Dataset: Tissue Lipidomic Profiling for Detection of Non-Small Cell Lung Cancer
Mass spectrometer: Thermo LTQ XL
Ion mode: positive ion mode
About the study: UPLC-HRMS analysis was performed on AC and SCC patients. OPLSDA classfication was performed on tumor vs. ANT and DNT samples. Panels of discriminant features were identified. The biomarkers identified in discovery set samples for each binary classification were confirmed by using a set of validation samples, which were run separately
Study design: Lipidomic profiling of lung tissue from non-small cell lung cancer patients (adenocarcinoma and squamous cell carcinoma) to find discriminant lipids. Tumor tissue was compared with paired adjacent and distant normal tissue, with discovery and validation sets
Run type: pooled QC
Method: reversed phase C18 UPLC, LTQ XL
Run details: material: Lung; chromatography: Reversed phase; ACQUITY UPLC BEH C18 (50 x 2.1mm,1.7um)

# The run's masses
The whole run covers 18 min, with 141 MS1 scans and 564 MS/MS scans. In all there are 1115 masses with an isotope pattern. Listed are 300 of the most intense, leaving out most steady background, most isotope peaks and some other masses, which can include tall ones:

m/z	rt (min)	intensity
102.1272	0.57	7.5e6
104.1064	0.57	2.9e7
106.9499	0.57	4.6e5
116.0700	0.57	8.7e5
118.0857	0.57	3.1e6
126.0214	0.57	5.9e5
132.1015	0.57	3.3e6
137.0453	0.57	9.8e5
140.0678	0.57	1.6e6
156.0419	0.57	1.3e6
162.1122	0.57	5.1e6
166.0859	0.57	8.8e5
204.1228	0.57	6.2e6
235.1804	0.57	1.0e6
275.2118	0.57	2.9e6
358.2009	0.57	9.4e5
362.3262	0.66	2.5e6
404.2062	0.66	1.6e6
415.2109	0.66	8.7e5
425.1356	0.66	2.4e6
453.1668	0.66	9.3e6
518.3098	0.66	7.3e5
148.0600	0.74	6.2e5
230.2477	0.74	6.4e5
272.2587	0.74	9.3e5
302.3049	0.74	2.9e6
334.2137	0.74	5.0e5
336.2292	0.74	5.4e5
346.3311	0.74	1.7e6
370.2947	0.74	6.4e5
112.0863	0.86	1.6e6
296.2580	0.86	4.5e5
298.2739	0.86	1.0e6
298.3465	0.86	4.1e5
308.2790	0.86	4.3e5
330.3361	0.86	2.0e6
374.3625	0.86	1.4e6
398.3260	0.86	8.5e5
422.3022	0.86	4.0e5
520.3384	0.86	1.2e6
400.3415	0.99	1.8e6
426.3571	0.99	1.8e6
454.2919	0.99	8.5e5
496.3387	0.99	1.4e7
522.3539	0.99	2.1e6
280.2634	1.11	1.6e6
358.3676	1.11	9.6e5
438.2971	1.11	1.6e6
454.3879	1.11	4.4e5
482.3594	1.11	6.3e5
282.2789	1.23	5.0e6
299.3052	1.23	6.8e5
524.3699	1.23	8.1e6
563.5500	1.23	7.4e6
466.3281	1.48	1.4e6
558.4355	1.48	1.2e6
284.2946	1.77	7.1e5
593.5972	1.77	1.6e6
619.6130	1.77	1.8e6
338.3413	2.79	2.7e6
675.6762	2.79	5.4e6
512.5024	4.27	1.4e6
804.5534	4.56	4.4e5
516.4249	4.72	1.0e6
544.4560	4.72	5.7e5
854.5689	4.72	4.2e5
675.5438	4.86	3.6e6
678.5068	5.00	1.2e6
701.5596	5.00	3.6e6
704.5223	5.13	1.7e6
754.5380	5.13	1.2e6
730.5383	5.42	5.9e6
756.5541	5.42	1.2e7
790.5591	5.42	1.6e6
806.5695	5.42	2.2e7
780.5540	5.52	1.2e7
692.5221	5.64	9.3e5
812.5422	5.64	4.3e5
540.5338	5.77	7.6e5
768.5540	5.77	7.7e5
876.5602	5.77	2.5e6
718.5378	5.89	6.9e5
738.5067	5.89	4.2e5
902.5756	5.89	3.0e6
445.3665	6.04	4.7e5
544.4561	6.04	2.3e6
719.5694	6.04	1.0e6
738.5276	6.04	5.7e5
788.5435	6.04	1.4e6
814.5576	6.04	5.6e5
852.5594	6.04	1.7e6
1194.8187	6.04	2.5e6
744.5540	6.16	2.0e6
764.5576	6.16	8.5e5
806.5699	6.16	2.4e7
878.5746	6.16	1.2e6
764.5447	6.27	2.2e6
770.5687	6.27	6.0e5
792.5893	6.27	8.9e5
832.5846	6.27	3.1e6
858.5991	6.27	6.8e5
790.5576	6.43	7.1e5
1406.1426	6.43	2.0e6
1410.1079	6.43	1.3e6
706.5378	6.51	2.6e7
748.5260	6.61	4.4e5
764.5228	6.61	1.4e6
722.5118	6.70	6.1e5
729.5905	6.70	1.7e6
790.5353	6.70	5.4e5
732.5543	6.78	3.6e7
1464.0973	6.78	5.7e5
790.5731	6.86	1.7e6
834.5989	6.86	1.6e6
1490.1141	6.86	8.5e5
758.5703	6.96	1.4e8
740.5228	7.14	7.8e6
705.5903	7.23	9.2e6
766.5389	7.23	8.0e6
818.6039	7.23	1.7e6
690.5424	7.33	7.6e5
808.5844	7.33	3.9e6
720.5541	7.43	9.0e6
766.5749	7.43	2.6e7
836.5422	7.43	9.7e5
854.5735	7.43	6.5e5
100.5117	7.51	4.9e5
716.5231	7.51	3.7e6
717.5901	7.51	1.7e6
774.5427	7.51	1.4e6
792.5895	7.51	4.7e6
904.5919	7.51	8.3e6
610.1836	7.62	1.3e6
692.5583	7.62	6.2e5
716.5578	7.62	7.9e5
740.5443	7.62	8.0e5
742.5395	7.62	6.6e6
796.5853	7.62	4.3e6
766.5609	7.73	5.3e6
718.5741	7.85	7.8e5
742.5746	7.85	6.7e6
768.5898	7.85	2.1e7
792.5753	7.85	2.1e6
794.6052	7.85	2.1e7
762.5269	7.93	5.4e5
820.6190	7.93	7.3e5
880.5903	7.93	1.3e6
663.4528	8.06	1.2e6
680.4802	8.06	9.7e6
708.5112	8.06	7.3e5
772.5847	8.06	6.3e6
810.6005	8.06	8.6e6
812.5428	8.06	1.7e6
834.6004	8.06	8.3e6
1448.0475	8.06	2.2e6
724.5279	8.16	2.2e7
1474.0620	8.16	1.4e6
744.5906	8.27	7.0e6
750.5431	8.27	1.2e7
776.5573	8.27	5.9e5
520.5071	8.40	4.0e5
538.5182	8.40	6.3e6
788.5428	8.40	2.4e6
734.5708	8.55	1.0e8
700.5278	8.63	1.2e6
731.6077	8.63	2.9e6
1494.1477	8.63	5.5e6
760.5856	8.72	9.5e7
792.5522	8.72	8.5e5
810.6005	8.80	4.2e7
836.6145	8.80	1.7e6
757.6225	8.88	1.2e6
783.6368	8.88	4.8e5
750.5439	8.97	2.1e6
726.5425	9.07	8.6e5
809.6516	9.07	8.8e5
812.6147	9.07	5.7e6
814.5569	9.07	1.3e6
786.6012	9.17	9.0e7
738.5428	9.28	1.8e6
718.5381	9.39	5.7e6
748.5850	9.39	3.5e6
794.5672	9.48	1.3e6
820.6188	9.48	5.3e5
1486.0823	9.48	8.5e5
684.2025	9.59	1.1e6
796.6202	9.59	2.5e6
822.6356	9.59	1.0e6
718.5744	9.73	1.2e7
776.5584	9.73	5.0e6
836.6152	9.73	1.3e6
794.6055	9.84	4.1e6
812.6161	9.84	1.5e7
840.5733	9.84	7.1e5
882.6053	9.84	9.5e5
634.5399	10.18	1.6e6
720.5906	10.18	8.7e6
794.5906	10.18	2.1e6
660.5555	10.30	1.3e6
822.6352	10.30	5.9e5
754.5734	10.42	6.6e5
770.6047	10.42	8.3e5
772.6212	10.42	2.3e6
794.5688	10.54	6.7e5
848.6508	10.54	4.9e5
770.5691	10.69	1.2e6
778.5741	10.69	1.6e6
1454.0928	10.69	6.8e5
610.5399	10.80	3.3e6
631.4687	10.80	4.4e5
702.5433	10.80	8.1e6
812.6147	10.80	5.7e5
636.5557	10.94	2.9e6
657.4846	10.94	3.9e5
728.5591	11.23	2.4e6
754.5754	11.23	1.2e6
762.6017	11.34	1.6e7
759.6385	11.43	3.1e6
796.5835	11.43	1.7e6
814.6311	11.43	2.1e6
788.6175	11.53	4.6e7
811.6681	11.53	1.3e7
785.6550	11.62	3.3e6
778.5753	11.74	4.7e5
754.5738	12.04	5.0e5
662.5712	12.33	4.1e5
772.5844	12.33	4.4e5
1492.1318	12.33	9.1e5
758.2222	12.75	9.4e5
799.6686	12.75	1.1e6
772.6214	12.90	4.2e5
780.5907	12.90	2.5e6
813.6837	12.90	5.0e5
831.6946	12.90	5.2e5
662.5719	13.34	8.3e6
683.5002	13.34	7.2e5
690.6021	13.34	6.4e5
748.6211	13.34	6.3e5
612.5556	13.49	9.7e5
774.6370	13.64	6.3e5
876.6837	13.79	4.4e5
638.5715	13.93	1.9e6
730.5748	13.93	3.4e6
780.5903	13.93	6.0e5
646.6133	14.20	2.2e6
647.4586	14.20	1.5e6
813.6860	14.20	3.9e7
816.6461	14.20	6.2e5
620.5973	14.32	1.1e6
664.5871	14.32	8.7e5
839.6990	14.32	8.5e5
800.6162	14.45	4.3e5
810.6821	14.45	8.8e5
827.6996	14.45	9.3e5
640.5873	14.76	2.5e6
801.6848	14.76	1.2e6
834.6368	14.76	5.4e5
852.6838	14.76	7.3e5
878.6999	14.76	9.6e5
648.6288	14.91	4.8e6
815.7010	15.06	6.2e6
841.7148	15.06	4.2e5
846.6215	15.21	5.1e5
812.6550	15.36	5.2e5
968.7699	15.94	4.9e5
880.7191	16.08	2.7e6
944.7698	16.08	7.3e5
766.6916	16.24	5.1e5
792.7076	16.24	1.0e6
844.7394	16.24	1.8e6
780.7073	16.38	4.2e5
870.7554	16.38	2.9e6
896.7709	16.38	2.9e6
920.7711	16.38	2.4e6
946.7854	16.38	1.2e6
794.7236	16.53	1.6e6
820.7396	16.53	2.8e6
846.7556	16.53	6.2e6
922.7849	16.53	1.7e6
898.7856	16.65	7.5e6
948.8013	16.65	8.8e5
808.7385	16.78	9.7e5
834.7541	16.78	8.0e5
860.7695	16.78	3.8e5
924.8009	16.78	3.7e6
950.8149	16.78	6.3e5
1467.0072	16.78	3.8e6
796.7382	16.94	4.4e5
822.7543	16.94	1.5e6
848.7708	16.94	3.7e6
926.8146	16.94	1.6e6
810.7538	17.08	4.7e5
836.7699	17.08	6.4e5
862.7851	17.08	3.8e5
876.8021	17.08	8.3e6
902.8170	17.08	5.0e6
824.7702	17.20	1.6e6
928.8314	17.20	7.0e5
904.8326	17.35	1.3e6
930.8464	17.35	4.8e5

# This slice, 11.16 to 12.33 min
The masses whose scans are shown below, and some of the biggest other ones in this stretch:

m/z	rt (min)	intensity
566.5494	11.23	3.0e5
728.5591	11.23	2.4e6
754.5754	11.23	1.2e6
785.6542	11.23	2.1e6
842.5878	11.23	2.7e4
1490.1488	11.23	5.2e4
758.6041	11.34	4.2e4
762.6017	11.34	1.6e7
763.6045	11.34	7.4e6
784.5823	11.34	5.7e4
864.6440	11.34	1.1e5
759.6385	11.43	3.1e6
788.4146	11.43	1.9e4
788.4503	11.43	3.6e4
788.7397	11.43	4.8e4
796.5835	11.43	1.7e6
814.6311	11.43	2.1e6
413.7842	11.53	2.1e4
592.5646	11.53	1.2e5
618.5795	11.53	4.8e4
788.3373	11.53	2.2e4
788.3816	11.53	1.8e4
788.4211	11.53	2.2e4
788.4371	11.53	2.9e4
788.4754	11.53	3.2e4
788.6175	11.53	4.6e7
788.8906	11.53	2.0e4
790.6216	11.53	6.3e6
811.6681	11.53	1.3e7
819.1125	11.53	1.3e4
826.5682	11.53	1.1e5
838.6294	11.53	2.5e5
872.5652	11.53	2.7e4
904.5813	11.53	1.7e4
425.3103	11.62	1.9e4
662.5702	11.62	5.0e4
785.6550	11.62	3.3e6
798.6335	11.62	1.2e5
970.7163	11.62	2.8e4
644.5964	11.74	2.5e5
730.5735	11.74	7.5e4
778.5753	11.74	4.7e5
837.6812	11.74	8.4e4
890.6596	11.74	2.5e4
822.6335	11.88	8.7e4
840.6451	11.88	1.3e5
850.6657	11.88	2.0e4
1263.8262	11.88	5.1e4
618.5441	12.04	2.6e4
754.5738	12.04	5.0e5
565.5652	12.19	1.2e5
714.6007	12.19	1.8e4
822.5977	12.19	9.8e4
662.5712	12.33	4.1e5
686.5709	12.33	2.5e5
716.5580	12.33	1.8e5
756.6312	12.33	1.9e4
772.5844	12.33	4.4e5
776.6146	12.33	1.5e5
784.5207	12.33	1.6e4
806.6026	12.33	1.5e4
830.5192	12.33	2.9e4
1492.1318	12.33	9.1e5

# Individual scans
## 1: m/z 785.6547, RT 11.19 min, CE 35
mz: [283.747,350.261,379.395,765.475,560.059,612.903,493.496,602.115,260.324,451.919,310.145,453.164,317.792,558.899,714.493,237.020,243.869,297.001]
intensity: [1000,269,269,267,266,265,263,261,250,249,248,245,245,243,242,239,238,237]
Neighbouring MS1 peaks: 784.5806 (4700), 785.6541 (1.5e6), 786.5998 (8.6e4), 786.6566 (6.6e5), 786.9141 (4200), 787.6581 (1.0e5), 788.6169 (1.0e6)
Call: Composition C45H90N2O6P+; not identified further. This scan alone may not settle the call. Much of the strong signal is not assigned to this ion.

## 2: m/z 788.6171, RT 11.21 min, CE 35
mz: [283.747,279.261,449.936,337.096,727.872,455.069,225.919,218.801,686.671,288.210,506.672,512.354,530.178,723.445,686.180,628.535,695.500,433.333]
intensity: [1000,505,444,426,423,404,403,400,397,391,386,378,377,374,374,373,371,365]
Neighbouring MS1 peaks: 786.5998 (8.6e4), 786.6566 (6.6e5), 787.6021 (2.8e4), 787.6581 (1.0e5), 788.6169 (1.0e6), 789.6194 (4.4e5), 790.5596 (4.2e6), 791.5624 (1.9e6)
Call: Composition C44H87NO8P+; not identified further. This scan alone may not settle the call. Much of the strong signal is not assigned to this ion.

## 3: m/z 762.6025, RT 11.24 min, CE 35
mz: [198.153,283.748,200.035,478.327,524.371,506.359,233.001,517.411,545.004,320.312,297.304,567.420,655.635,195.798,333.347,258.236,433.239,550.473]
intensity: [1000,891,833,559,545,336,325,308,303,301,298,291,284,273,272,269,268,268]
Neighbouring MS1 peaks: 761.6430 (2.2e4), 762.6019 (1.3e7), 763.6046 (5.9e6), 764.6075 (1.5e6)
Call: Composition C42H85NO8P+; not identified further. This scan alone may not settle the call.

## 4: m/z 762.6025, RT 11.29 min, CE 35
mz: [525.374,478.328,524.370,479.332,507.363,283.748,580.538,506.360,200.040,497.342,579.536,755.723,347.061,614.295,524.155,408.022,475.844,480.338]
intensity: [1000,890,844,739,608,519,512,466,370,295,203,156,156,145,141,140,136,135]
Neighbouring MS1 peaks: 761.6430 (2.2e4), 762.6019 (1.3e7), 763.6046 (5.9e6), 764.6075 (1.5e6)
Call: Composition C42H85NO8P+; not identified further. This scan alone may not settle the call.

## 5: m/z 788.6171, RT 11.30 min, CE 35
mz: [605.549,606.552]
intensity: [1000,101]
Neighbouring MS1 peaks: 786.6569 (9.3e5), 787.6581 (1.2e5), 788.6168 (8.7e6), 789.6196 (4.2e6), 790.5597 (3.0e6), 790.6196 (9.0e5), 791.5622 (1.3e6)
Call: Composition C44H87NO8P+; not identified further. This scan alone may not settle the call. (p = 0.97).
Fragment ions:
605.549 C39H73O4+

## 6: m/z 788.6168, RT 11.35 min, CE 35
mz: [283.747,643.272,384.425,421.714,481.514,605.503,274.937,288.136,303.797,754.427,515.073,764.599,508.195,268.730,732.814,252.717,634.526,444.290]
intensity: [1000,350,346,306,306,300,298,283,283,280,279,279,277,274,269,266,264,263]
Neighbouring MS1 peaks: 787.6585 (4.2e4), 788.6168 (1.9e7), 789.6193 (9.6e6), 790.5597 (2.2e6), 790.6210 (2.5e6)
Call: Composition C44H87NO8P+; not identified further. This scan alone may not settle the call. Much of the strong signal is not assigned to this ion.

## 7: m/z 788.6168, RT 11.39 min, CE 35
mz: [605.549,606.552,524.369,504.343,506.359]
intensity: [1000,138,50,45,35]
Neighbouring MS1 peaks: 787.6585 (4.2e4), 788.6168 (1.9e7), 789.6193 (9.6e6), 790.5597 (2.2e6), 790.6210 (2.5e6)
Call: Composition C44H87NO8P+; not identified further. This scan alone may not settle the call. (p = 0.97).
Fragment ions:
605.549 C39H73O4+
524.369 C26H55NO7P+
504.343 C26H51NO6P+

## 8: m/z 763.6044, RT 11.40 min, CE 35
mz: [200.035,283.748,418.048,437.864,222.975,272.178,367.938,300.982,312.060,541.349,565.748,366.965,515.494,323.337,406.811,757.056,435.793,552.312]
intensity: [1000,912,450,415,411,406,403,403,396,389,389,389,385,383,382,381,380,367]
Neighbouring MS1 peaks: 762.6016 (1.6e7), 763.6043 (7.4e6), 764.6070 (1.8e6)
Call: Composition C42H85NO8P+; not identified further. The selected precursor is its M+1 isotope peak.

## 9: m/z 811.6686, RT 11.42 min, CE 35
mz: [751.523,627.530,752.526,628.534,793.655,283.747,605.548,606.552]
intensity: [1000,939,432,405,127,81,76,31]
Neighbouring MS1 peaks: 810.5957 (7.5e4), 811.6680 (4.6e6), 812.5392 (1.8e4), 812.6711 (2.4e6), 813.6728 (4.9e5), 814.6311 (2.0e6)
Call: Tentative composition C47H92N2O6P+. This scan alone may not settle the call.

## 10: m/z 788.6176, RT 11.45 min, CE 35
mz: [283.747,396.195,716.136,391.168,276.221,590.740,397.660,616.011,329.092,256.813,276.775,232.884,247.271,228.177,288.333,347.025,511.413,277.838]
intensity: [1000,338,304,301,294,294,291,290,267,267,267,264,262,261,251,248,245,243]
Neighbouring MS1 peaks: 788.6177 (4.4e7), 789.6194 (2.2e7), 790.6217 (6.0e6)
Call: Composition C44H87NO8P+; not identified further. This scan alone may not settle the call. Much of the strong signal is not assigned to this ion.

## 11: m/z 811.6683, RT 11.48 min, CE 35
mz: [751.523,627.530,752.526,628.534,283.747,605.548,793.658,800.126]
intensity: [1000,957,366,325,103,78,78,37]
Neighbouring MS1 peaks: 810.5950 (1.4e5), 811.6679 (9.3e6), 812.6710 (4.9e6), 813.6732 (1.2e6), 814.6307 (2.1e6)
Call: Tentative composition C47H92N2O6P+. This scan alone may not settle the call. Much of the strong signal is not assigned to this ion.

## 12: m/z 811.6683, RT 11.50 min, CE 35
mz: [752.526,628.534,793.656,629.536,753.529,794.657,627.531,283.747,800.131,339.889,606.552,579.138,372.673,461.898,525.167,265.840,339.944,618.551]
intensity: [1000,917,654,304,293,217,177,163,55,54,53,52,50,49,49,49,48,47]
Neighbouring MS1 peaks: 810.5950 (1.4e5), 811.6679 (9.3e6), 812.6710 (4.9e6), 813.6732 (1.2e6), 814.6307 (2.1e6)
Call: Tentative composition C47H92N2O6P+. This scan alone may not settle the call.

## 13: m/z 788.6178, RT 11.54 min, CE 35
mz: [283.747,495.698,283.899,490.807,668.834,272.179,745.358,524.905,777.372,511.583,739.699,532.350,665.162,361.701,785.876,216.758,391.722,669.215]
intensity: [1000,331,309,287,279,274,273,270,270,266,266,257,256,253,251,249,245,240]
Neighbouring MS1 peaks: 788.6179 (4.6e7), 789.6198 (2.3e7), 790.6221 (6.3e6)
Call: Composition C44H87NO8P+; not identified further. This scan alone may not settle the call. Much of the strong signal is not assigned to this ion.

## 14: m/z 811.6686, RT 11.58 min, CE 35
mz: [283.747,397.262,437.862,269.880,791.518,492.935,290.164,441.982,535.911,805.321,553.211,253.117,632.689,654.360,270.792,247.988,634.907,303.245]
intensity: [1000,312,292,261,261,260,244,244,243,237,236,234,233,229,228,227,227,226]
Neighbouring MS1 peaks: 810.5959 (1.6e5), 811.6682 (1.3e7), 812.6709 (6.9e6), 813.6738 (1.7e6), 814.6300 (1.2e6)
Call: Tentative composition C47H92N2O6P+. This scan alone may not settle the call. Much of the strong signal is not assigned to this ion.

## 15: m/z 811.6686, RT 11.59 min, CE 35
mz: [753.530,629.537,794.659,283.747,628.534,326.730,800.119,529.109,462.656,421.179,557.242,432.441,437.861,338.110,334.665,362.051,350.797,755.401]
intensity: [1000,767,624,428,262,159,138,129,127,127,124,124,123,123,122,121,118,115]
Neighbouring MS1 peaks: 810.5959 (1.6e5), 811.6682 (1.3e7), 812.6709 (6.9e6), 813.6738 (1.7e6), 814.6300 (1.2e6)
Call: Tentative composition C47H92N2O6P+. This scan alone may not settle the call. Much of the strong signal is not assigned to this ion.

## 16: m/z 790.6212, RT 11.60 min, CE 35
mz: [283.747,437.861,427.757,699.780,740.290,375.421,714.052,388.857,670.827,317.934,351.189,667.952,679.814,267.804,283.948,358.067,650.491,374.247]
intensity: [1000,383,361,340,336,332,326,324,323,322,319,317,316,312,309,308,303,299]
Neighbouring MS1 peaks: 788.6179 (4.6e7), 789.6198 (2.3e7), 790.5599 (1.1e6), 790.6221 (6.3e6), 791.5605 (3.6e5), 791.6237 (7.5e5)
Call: Tentative composition C44H87NO8P+. The selected precursor is its M+2 isotope peak.

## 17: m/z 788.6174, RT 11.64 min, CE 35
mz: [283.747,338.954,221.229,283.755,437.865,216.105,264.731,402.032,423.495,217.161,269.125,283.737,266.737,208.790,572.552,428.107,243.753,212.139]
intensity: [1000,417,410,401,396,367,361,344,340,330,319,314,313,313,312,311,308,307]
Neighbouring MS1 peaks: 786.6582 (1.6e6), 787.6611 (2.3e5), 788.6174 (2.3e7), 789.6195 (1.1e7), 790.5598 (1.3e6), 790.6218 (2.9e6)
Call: Composition C44H87NO8P+; not identified further. This scan alone may not settle the call. Much of the strong signal is not assigned to this ion.

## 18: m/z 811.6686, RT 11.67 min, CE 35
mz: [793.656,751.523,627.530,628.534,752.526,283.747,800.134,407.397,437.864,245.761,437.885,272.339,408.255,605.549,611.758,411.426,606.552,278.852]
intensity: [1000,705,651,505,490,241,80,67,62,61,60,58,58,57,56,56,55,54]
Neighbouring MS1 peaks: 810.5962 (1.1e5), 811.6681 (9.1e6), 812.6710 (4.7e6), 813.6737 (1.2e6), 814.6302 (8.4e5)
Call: Tentative composition C47H92N2O6P+. This scan alone may not settle the call.

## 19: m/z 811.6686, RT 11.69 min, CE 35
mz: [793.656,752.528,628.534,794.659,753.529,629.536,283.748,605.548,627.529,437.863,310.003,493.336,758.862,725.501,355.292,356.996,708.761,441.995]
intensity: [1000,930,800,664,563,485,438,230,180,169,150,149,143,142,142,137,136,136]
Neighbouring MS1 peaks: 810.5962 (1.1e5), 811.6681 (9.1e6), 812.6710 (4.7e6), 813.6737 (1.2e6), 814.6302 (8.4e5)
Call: Tentative composition C47H92N2O6P+. This scan alone may not settle the call.

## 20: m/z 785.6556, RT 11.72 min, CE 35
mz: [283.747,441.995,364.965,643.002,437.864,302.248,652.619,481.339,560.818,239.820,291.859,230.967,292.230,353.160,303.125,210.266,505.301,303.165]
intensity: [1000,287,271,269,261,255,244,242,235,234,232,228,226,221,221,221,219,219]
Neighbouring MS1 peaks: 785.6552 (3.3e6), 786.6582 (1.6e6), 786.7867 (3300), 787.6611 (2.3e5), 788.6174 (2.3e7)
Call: Tentative composition C45H90N2O6P+. This scan alone may not settle the call. Much of the strong signal is not assigned to this ion.

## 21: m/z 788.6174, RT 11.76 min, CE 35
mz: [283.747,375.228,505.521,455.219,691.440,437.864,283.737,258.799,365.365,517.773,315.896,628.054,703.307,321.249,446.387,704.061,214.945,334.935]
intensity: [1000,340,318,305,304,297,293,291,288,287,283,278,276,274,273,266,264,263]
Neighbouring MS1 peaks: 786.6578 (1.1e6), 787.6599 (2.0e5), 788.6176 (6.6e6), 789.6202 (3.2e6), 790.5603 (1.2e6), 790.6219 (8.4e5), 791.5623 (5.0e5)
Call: Composition C44H87NO8P+; not identified further. This scan alone may not settle the call. Much of the strong signal is not assigned to this ion.

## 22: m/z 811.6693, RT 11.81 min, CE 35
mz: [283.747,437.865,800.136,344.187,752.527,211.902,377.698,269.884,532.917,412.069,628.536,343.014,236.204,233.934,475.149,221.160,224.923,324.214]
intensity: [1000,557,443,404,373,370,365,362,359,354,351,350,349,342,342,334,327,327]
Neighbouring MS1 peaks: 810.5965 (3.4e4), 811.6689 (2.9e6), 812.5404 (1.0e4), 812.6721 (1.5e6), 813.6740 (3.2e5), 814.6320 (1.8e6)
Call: Tentative composition C47H92N2O6P+. This scan alone may not settle the call. Much of the strong signal is not assigned to this ion.

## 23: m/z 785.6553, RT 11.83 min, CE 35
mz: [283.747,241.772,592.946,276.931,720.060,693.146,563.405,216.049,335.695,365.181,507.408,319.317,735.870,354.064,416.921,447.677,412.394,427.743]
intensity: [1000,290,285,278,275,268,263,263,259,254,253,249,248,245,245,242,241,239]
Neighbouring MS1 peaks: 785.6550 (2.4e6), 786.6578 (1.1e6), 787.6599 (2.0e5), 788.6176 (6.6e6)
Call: Composition C45H90N2O6P+; not identified further. This scan alone may not settle the call. Much of the strong signal is not assigned to this ion.

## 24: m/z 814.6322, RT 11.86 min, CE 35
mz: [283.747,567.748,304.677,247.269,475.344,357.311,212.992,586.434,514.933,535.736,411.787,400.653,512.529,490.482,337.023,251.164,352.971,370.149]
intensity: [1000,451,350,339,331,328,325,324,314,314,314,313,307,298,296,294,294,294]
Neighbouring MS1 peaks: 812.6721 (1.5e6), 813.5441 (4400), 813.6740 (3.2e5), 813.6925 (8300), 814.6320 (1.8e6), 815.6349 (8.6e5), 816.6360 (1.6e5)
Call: Composition C46H89NO8P+; not identified further. This scan alone may not settle the call. Much of the strong signal is not assigned to this ion.

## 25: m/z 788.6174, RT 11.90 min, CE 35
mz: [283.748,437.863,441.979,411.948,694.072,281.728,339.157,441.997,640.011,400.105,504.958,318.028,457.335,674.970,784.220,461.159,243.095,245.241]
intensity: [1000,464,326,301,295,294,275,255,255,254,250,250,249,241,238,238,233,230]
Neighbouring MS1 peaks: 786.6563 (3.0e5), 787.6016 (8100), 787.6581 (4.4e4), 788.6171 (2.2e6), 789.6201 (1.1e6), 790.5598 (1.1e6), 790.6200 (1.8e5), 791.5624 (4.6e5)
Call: Composition C44H87NO8P+; not identified further. This scan alone may not settle the call. Much of the strong signal is not assigned to this ion.

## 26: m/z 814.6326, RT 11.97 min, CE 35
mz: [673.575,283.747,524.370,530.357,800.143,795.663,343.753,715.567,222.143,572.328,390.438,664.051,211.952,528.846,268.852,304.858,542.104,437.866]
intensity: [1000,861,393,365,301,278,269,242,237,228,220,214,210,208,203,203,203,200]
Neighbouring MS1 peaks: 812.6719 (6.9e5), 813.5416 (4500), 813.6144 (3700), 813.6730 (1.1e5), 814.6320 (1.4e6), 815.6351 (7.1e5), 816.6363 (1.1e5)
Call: Composition C46H89NO8P+; not identified further. This scan alone may not settle the call. Much of the strong signal is not assigned to this ion.

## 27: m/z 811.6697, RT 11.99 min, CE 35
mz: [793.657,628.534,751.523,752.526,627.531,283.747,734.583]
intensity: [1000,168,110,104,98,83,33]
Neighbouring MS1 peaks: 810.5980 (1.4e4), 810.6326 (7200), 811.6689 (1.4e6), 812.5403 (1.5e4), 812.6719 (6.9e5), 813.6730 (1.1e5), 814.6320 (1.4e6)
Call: Probably SM 42:3;O2, C47H91N2O6P, as [M+H]+. This scan alone may not settle the call. (p = 0.72).
Fragment ions:
793.657 C47H90N2O5P+

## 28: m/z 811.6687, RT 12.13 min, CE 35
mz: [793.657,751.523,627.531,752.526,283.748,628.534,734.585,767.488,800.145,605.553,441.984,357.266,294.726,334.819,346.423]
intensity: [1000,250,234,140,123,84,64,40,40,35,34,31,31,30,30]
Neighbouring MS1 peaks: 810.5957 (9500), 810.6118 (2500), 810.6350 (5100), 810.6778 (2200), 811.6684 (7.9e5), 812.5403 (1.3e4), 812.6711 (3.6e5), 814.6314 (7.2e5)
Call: Probably SM 42:3;O2, C47H91N2O6P, as [M+H]+. This scan alone may not settle the call. (p = 0.72).
Fragment ions:
793.657 C47H90N2O5P+
734.585 C44H81NO5P+

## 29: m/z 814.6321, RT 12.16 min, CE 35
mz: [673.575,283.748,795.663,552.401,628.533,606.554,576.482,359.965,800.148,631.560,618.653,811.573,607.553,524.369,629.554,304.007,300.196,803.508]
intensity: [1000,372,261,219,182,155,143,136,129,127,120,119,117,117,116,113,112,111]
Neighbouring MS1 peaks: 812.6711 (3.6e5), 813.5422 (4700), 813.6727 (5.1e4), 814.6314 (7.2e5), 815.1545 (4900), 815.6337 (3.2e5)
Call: Composition C46H89NO8P+; not identified further. This scan alone may not settle the call.

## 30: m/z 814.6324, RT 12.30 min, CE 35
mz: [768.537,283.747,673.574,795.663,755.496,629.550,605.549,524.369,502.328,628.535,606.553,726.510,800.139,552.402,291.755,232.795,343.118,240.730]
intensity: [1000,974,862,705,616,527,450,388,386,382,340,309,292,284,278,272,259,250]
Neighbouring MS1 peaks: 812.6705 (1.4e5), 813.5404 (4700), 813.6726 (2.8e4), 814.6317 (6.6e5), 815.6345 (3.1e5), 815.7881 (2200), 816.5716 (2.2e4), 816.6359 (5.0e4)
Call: Composition C46H89NO8P+; not identified further. This scan alone may not settle the call. Much of the strong signal is not assigned to this ion.

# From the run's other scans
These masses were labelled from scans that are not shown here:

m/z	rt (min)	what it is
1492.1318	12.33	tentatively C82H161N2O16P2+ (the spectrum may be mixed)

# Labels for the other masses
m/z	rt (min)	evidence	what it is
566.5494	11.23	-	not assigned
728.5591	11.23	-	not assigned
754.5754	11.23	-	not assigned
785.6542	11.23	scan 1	probably C45H90N2O6P+ (the spectrum may be mixed)
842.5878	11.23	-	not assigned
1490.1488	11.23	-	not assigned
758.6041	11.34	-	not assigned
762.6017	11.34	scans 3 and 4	probably C42H85NO8P+
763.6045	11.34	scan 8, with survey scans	probably an isotope peak of 762.6017
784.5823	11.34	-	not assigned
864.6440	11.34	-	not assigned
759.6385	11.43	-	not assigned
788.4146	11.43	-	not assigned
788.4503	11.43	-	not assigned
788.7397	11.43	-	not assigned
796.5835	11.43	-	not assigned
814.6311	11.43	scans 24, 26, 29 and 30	probably C46H89NO8P+ (the spectrum may be mixed)
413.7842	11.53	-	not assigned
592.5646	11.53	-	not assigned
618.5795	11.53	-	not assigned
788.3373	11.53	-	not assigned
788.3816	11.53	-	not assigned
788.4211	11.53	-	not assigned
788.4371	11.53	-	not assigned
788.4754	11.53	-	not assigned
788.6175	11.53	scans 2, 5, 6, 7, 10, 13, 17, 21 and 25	probably C44H87NO8P+ (the spectrum may be mixed)
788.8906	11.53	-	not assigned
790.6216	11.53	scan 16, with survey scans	probably an isotope peak of 788.6175
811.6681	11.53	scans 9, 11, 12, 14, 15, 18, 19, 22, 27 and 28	likely SM 42:3;O2, C47H91N2O6P [M+H]+
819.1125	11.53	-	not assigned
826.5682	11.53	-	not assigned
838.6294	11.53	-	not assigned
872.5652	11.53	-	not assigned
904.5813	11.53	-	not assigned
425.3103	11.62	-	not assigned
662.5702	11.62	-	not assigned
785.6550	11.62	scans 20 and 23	tentatively C45H90N2O6P+ (the spectrum may be mixed)
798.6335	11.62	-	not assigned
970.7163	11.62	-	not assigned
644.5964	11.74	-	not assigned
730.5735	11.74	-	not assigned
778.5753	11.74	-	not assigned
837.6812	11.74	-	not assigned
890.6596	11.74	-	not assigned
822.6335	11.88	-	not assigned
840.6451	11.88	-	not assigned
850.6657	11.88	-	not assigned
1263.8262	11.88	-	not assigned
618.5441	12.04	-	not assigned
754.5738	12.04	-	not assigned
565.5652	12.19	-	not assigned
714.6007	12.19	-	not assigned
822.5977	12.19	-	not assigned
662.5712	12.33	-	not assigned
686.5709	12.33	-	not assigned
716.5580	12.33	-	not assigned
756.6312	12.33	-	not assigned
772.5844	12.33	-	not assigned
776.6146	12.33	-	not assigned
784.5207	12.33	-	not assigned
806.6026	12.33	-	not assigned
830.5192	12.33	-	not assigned